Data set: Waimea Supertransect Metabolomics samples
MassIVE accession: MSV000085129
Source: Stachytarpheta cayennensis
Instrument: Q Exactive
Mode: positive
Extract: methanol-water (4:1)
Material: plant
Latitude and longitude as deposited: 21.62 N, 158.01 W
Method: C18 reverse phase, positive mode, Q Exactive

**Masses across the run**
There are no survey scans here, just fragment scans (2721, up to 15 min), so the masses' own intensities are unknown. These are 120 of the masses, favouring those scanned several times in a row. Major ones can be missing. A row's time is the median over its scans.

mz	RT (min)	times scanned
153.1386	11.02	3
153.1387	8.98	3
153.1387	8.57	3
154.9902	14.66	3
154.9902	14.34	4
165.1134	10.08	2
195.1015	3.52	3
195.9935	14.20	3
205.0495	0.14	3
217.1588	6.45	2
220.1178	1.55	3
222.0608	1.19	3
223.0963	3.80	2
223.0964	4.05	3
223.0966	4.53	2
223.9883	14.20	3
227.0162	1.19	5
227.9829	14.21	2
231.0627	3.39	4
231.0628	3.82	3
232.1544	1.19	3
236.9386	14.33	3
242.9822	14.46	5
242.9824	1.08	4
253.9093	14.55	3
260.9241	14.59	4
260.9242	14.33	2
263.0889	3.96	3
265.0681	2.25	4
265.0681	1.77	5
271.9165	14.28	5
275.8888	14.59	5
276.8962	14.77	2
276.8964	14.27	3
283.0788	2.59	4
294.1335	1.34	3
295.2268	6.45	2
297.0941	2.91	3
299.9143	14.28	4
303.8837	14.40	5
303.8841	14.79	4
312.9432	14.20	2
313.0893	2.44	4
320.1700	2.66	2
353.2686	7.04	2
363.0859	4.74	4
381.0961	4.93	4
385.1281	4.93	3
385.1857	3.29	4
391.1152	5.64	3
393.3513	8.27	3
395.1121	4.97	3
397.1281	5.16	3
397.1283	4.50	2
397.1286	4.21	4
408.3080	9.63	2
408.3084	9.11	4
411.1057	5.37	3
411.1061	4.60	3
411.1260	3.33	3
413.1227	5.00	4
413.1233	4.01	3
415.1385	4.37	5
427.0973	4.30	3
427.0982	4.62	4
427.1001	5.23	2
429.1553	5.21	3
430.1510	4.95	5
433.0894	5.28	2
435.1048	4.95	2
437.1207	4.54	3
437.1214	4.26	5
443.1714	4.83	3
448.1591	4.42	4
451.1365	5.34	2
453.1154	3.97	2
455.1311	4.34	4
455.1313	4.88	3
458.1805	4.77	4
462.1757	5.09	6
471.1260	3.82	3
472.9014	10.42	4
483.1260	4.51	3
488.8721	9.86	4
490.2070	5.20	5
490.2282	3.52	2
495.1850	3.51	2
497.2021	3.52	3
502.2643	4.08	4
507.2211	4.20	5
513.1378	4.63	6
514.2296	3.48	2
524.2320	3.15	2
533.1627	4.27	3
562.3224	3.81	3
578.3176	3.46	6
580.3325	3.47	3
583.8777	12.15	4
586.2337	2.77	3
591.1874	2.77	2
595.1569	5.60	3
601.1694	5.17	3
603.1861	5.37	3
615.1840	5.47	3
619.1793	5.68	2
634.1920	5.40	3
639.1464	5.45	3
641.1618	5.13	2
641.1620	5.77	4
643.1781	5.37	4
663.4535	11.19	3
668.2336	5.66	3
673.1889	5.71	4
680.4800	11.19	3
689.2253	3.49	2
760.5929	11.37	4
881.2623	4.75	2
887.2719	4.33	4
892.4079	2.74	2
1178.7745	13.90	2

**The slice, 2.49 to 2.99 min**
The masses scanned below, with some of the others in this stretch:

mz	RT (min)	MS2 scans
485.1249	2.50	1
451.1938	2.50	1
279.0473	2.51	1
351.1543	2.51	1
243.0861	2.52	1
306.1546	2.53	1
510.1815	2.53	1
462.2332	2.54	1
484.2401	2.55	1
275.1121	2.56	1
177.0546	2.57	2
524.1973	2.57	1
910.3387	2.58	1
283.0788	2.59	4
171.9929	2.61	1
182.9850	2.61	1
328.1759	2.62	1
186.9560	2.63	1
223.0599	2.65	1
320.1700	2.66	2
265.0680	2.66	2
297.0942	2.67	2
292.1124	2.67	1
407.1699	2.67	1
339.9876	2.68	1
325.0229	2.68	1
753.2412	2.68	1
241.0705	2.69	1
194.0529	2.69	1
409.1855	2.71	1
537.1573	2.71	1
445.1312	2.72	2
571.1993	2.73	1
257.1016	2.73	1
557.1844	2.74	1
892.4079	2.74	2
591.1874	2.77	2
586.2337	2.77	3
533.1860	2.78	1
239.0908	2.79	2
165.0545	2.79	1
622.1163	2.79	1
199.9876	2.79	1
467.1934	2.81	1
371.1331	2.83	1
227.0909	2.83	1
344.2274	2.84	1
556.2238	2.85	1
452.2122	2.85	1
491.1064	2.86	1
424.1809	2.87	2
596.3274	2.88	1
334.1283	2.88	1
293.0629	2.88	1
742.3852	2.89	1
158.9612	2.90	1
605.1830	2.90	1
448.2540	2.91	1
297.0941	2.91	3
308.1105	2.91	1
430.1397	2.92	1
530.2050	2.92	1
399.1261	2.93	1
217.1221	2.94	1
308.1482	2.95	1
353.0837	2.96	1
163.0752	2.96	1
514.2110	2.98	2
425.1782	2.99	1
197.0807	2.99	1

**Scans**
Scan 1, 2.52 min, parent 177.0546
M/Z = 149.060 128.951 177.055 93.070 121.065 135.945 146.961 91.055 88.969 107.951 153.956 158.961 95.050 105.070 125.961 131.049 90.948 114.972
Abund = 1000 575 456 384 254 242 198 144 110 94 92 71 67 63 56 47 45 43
Ion formula probably C10H9O3+.
Annotated peaks: 91.055 C7H7+ (loss of C3H2O3); 93.070 C7H9+ (loss of C3O3); 95.050 C6H7O+ (loss of C4H2O2); 105.070 C8H9+ (loss of C2O3); 121.065 C8H9O+ (loss of C2O2); 131.049 C9H7O+ (loss of CH2O2); 149.060 C9H9O2+ (loss of CO); 177.055 precursor

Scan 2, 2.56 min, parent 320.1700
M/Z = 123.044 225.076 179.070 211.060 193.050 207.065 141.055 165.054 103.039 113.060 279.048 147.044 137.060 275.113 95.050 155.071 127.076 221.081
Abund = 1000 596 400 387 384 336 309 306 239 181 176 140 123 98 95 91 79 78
C14H26NO7+; most likely C14H22O7 as [M+NH4]+. No structure assigned.
Annotated peaks: 95.050 C6H7O+; 103.039 C4H7O3+; 113.060 C6H9O2+; 123.044 C7H7O2+; 127.076 C7H11O2+; 137.060 C8H9O2+; 141.055 C7H9O3+; 147.044 C9H7O2+; 155.071 C8H11O3+; 165.054 C9H9O3+; 207.065 C11H11O4+; 221.081 C12H13O4+; 225.076 C11H13O5+; 275.113 C12H19O7+ (loss of C2H7N)

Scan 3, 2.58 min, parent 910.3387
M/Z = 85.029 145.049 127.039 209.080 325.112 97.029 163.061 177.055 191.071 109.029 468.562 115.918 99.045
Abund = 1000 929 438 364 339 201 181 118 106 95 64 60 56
C35H60NO26+; most likely C35H56O26 as [M+NH4]+. No structure assigned.
Annotated peaks: 85.029 C4H5O2+; 97.029 C5H5O2+; 99.045 C5H7O2+; 109.029 C6H5O2+; 127.039 C6H7O3+; 145.049 C6H9O4+; 163.061 C6H11O5+; 177.055 C10H9O3+; 191.071 C11H11O3+; 209.080 C11H13O4+

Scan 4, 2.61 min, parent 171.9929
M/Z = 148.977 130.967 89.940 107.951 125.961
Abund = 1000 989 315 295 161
Reads as inorganic or metal-containing ion.

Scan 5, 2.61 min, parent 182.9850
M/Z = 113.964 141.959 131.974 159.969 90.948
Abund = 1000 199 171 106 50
Reads as inorganic or metal-containing ion.

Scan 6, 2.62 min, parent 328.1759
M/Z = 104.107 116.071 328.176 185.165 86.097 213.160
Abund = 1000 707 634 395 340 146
Low-mass fragments fit 116.071 C5H10NO2+, 104.107 C5H14NO+, 86.097 C5H12N+. Often a marker: 104.107 (choline), 86.097 (leucine or isoleucine immonium); isomers are possible.

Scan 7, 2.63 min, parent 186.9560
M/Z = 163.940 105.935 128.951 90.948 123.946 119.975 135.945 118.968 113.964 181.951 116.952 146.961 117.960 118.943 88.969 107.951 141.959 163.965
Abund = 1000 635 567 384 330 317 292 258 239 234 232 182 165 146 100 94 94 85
Reads as inorganic or metal-containing ion.

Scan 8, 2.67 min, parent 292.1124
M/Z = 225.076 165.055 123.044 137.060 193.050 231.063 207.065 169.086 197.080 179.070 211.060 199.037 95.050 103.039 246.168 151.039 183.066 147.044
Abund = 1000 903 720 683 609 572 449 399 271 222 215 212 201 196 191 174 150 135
Low-mass fragments fit 123.044 C7H7O2+, 103.039 C4H7O3+, 95.050 C6H7O+.

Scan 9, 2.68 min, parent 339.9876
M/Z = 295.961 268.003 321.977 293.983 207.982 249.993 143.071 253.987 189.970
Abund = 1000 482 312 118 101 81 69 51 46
Reads as inorganic or metal-containing ion.

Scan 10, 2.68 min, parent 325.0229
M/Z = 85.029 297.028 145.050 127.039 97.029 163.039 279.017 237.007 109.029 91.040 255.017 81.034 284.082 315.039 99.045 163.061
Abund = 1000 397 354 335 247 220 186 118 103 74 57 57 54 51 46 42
Formula candidates: C10H13O10S+ 0.50. Precursor loses CO to 297.028, CH2O2 to 279.017. Low-mass fragments fit 145.050 C6H9O4+, 127.039 C6H7O3+, 109.029 C6H5O2+, 97.029 C5H5O2+, 91.040 C3H7O3+, 85.029 C4H5O2+.

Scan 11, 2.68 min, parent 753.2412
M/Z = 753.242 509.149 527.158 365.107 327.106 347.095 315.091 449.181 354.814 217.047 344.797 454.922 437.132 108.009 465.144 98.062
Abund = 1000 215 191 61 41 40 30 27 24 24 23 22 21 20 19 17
C29H46NaO21+; most likely C29H46O21 as [M+Na]+. No structure assigned.
Annotated peaks: 217.047 C10H10NaO4+; 327.106 C13H20NaO8+; 347.095 C12H20NaO10+; 365.107 C12H22NaO11+; 465.144 C15H29O16+; 509.149 C18H30NaO15+; 527.158 C18H32NaO16+; 753.242 precursor

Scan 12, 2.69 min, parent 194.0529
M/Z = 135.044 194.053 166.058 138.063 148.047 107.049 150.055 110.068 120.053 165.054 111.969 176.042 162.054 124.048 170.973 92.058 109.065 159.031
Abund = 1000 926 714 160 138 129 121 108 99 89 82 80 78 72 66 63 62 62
Composition C10H9O4+; not identified further. The selected precursor is its M+1 isotope peak.

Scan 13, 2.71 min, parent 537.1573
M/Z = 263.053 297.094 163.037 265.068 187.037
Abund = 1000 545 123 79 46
C23H30NaO13+; most likely C23H30O13 as [M+Na]+. No structure assigned.
Annotated peaks: 163.037 C7H8NaO3+; 187.037 C9H8NaO3+; 263.053 C11H12NaO6+; 265.068 C11H14NaO6+; 297.094 C12H18NaO7+

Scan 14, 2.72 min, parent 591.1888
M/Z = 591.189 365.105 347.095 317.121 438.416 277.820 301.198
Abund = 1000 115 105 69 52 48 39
Ion formula probably C23H36NaO16+.
Annotated peaks: 317.121 C12H22NaO8+; 347.095 C12H20NaO10+; 365.105 C12H22NaO11+; 591.189 precursor

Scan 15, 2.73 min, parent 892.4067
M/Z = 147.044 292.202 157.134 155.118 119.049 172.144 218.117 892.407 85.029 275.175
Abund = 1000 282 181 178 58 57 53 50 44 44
Ion formula probably C43H62N3O17+.
Annotated peaks: 85.029 C4H5O2+; 119.049 C8H7O+; 147.044 C9H7O2+; 155.118 C8H15N2O+; 157.134 C8H17N2O+; 172.144 C8H18N3O+; 218.117 C13H16NO2+; 292.202 C16H26N3O2+; 892.407 precursor

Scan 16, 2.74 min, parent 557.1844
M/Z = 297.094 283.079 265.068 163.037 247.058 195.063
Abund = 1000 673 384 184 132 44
Ion formula probably C23H34NaO14+.
Annotated peaks: 163.037 C7H8NaO3+; 195.063 C8H12NaO4+; 247.058 C11H12NaO5+; 265.068 C11H14NaO6+; 283.079 C11H16NaO7+; 297.094 C12H18NaO7+

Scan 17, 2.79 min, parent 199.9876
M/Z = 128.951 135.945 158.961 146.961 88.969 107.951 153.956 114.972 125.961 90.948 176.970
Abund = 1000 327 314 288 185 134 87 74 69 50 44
Reads as inorganic or metal-containing ion.

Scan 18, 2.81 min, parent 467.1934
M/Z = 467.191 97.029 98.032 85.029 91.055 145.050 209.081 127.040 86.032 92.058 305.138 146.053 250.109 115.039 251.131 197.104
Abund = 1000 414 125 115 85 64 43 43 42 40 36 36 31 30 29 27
Low-mass fragments fit 145.050 C6H9O4+, 127.040 C6H7O3+, 115.039 C5H7O3+, 97.029 C5H5O2+, 91.055 C7H7+. Often a marker: 91.055 (benzyl or tropylium); isomers are possible.

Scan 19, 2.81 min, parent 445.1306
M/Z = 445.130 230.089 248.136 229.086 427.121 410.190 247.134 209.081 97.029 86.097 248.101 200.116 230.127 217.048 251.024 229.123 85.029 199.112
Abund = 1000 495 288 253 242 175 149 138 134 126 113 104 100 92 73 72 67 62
Precursor loses H2O to 427.121. Low-mass fragments fit 97.029 C5H5O2+, 86.097 C5H12N+, 85.029 C4H5O2+. Often a marker: 86.097 (leucine or isoleucine immonium); isomers are possible.

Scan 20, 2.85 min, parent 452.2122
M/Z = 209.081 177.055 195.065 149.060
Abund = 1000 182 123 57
Tentatively 7-O-Ethylmorroniside, CCOC1CC2C(C(=O)OC)=COC(OC3OC(CO)C(O)C(O)C3O)C2C(C)O1 or a related isomer (C19H30O11, [M+NH4]+). Likely class: Prenol lipids.
Annotated peaks: 149.060 C9H9O2+; 177.055 C10H9O3+; 195.065 C10H11O4+; 209.081 C11H13O4+
Chance of each structure for C19H30O11 [M+NH4]+: 7-O-Ethylmorroniside, CCOC1CC2C(C(=O)OC)=COC(OC3OC(CO)C(O)C(O)C3O)C2C(C)O1: 36%; Secologanin dimethyl acetal, C=CC1C(OC2OC(CO)C(O)C(O)C2O)OC=C(C(=O)OC)C1CC(OC)OC: 4%; CCOC1CC(C)(O)C2C(OC3OC(CO)C(O)C(O)C3O)OC=C(C(=O)OC)C12 (in silico): 4%; CCOC1(C)CC(O)C2C(C(=O)OC)=COC(OC3OC(CO)C(O)C(O)C3O)C21 (in silico): 3%; something else: 53%

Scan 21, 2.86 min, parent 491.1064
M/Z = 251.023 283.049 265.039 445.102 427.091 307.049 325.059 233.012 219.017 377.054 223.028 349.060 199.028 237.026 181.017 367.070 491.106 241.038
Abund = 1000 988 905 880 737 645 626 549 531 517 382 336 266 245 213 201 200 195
Reads as metal adduct ion.

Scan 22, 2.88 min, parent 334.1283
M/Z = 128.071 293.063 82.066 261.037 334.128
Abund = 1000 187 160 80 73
Ion formula probably C17H20NO6+. Another ion of the same compound would help confirm this.
Annotated peaks: 82.066 C5H8N+; 128.071 C6H10NO2+; 334.128 precursor

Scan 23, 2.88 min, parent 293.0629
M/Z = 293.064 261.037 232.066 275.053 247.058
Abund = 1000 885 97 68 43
C12H14NaO7+; most likely C12H14O7 as [M+Na]+. No structure assigned.
Annotated peaks: 247.058 C11H12NaO5+ (loss of CH2O2); 261.037 C11H10NaO6+ (loss of CH4O); 275.053 C12H12NaO6+ (loss of H2O); 293.064 precursor

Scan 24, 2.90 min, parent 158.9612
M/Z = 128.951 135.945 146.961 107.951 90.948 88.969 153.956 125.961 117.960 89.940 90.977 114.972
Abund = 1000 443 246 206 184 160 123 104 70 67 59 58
Reads as inorganic or metal-containing ion.

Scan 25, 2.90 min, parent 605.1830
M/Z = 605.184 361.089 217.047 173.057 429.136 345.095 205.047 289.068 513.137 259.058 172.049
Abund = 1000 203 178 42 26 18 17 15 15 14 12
C27H34NaO14+; most likely C27H34O14 as [M+Na]+. No structure assigned.
Annotated peaks: 173.057 C9H10NaO2+; 205.047 C9H10NaO4+; 217.047 C10H10NaO4+; 259.058 C12H12NaO5+; 289.068 C13H14NaO6+; 345.095 C16H18NaO7+; 429.136 C17H26NaO11+; 513.137 C24H26NaO11+ (loss of C3H8O3); 605.184 precursor

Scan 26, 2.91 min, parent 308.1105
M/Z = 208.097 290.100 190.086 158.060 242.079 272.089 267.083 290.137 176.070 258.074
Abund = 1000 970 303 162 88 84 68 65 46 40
Reads as calcium adduct ion (CaC7H23N3O6Na+).

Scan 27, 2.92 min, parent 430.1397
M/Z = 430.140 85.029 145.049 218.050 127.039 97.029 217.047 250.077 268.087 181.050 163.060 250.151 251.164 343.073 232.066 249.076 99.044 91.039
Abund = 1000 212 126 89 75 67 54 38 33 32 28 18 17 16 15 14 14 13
C17H26NaO11+; most likely C17H26O11 as [M+Na]+. No structure assigned. The selected precursor is its M+1 isotope peak.

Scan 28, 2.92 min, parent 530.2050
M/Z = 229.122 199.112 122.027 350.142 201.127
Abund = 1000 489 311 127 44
C24H36NO10S+; most likely C24H35NO10S as [M+H]+. No structure assigned. Likely class: Organooxygen compounds.
Annotated peaks: 122.027 C3H8NO2S+; 199.112 C14H15O+; 201.127 C14H17O+; 229.122 C15H17O2+; 350.142 C18H24NO4S+

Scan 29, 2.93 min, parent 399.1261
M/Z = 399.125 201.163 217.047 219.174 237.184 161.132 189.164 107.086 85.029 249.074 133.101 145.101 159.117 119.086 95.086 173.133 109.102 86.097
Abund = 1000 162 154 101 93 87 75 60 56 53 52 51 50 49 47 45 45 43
Low-mass fragments fit 173.133 C13H17+, 159.117 C12H15+, 145.101 C11H13+, 133.101 C10H13+, 119.086 C9H11+, 109.102 C8H13+, 107.086 C8H11+, 95.086 C7H11+, 86.097 C5H12N+, 85.029 C4H5O2+. Often a marker: 86.097 (leucine or isoleucine immonium); isomers are possible.

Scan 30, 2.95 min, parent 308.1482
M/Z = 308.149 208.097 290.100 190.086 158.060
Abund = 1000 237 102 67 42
Ion formula probably C16H22NO5+.
Annotated peaks: 158.060 C10H8NO+; 190.086 C11H12NO2+; 208.097 C11H14NO3+; 308.149 precursor
Chance of each structure for C16H21NO5 [M+H]+: CC=C(C)C(=O)OCC1=CCC2C(C(=O)OC)=CNC(O)C12 (in silico): 10%; something else: 90%

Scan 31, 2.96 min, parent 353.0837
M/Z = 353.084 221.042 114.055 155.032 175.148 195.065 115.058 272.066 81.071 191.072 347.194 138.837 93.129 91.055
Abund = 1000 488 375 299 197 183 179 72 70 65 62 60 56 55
C14H18NaO9+; most likely C14H18O9 as [M+Na]+. No structure assigned. A better scan would help confirm this.
Annotated peaks: 81.071 C6H9+; 91.055 C7H7+; 155.032 C5H8NaO4+; 195.065 C10H11O4+; 221.042 C9H10NaO5+; 353.084 precursor

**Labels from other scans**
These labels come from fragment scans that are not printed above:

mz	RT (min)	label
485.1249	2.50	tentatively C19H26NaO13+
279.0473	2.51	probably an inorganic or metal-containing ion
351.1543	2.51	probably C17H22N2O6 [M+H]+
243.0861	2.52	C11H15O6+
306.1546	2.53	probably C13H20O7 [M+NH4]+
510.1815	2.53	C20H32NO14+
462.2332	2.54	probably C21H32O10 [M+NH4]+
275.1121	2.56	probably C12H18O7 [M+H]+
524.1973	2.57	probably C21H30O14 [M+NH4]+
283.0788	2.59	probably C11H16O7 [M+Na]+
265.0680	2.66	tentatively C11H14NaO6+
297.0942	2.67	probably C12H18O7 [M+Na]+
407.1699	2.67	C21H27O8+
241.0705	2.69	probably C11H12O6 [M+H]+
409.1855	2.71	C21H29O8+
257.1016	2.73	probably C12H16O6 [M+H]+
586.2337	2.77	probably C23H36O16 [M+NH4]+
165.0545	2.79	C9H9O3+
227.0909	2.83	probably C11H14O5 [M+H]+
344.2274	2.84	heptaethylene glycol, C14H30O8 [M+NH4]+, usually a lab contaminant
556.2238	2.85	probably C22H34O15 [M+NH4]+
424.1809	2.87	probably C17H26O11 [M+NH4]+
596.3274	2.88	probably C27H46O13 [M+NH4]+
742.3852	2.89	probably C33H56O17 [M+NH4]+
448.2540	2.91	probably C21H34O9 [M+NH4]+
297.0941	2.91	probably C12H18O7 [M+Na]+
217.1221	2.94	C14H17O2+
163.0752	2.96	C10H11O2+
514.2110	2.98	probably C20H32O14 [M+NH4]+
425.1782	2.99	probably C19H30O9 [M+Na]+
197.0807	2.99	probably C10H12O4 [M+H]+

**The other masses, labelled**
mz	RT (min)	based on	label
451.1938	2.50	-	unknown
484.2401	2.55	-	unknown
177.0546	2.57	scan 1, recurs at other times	tentatively C10H9O3+ (perhaps background, or a peak's tail)
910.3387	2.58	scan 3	probably C35H56O26 [M+NH4]+
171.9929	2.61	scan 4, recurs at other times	probably an inorganic or metal-containing ion (perhaps background, or a peak's tail)
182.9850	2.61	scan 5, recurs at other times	probably an inorganic or metal-containing ion (perhaps background, or a peak's tail)
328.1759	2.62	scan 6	unknown
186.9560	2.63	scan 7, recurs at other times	probably an inorganic or metal-containing ion (perhaps background, or a peak's tail)
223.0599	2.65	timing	probably [M+H-H2O]+ of the molecule that gives 241.0705 (C11H12O6)
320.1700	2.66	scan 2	probably C14H22O7 [M+NH4]+
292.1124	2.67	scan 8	unknown
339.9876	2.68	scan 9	probably an inorganic or metal-containing ion
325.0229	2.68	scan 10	unknown
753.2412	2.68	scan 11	probably C29H46O21 [M+Na]+
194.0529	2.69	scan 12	perhaps an isotope peak of C10H9O4+
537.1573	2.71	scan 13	probably C23H30O13 [M+Na]+
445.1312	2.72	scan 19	unknown
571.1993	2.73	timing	probably [2M+Na]+ of the molecule that gives 297.0942 (C12H18O7)
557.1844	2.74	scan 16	tentatively C23H34NaO14+
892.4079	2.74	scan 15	tentatively C43H62N3O17+
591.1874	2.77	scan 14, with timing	probably [M+Na]+ of the molecule that gives 586.2337 (C23H36O16)
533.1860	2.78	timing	probably [M+H-2H2O]+ of the molecule that gives 586.2337 (C23H36O16)
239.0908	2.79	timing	probably [M+H-H2O]+ of the molecule that gives 257.1016 (C12H16O6)
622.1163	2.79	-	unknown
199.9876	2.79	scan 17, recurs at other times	probably an inorganic or metal-containing ion (perhaps background, or a peak's tail)
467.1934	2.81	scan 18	unknown
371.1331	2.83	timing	probably [M+H-2H2O]+ of the molecule that gives 424.1809 (C17H26O11)
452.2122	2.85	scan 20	tentatively 7-O-Ethylmorroniside or an isomer, C19H30O11 [M+NH4]+
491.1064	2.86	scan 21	probably a metal adduct ion
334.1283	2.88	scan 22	tentatively C17H20NO6+
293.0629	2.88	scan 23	probably C12H14O7 [M+Na]+
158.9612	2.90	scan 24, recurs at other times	probably an inorganic or metal-containing ion (perhaps background, or a peak's tail)
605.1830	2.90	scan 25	probably C27H34O14 [M+Na]+
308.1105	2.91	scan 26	probably a calcium adduct ion
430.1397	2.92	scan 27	perhaps an isotope peak of C17H26NaO11+
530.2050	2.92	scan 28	probably C24H35NO10S [M+H]+
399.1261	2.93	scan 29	unknown
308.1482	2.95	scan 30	tentatively C16H22NO5+
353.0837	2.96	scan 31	probably C14H18O9 [M+Na]+

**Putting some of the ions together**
- At 2.67 min, 2 masses probably come from one molecule, C12H18O7: 297.0942 [M+Na]+ and 571.1993 [2M+Na]+.
- At 2.69 min, 2 masses probably come from one molecule, C11H12O6: 241.0705 [M+H]+ and 223.0599 [M+H-H2O]+.
- At 2.73 min, 2 masses probably come from one molecule, C12H16O6: 257.1016 [M+H]+ and 239.0908 [M+H-H2O]+.
- At 2.77 min, 3 masses probably come from one molecule, C23H36O16: 586.2337 [M+NH4]+, 591.1874 [M+Na]+ and 533.1860 [M+H-2H2O]+.
- At 2.87 min, 2 masses probably come from one molecule, C17H26O11: 424.1809 [M+NH4]+ and 371.1331 [M+H-2H2O]+.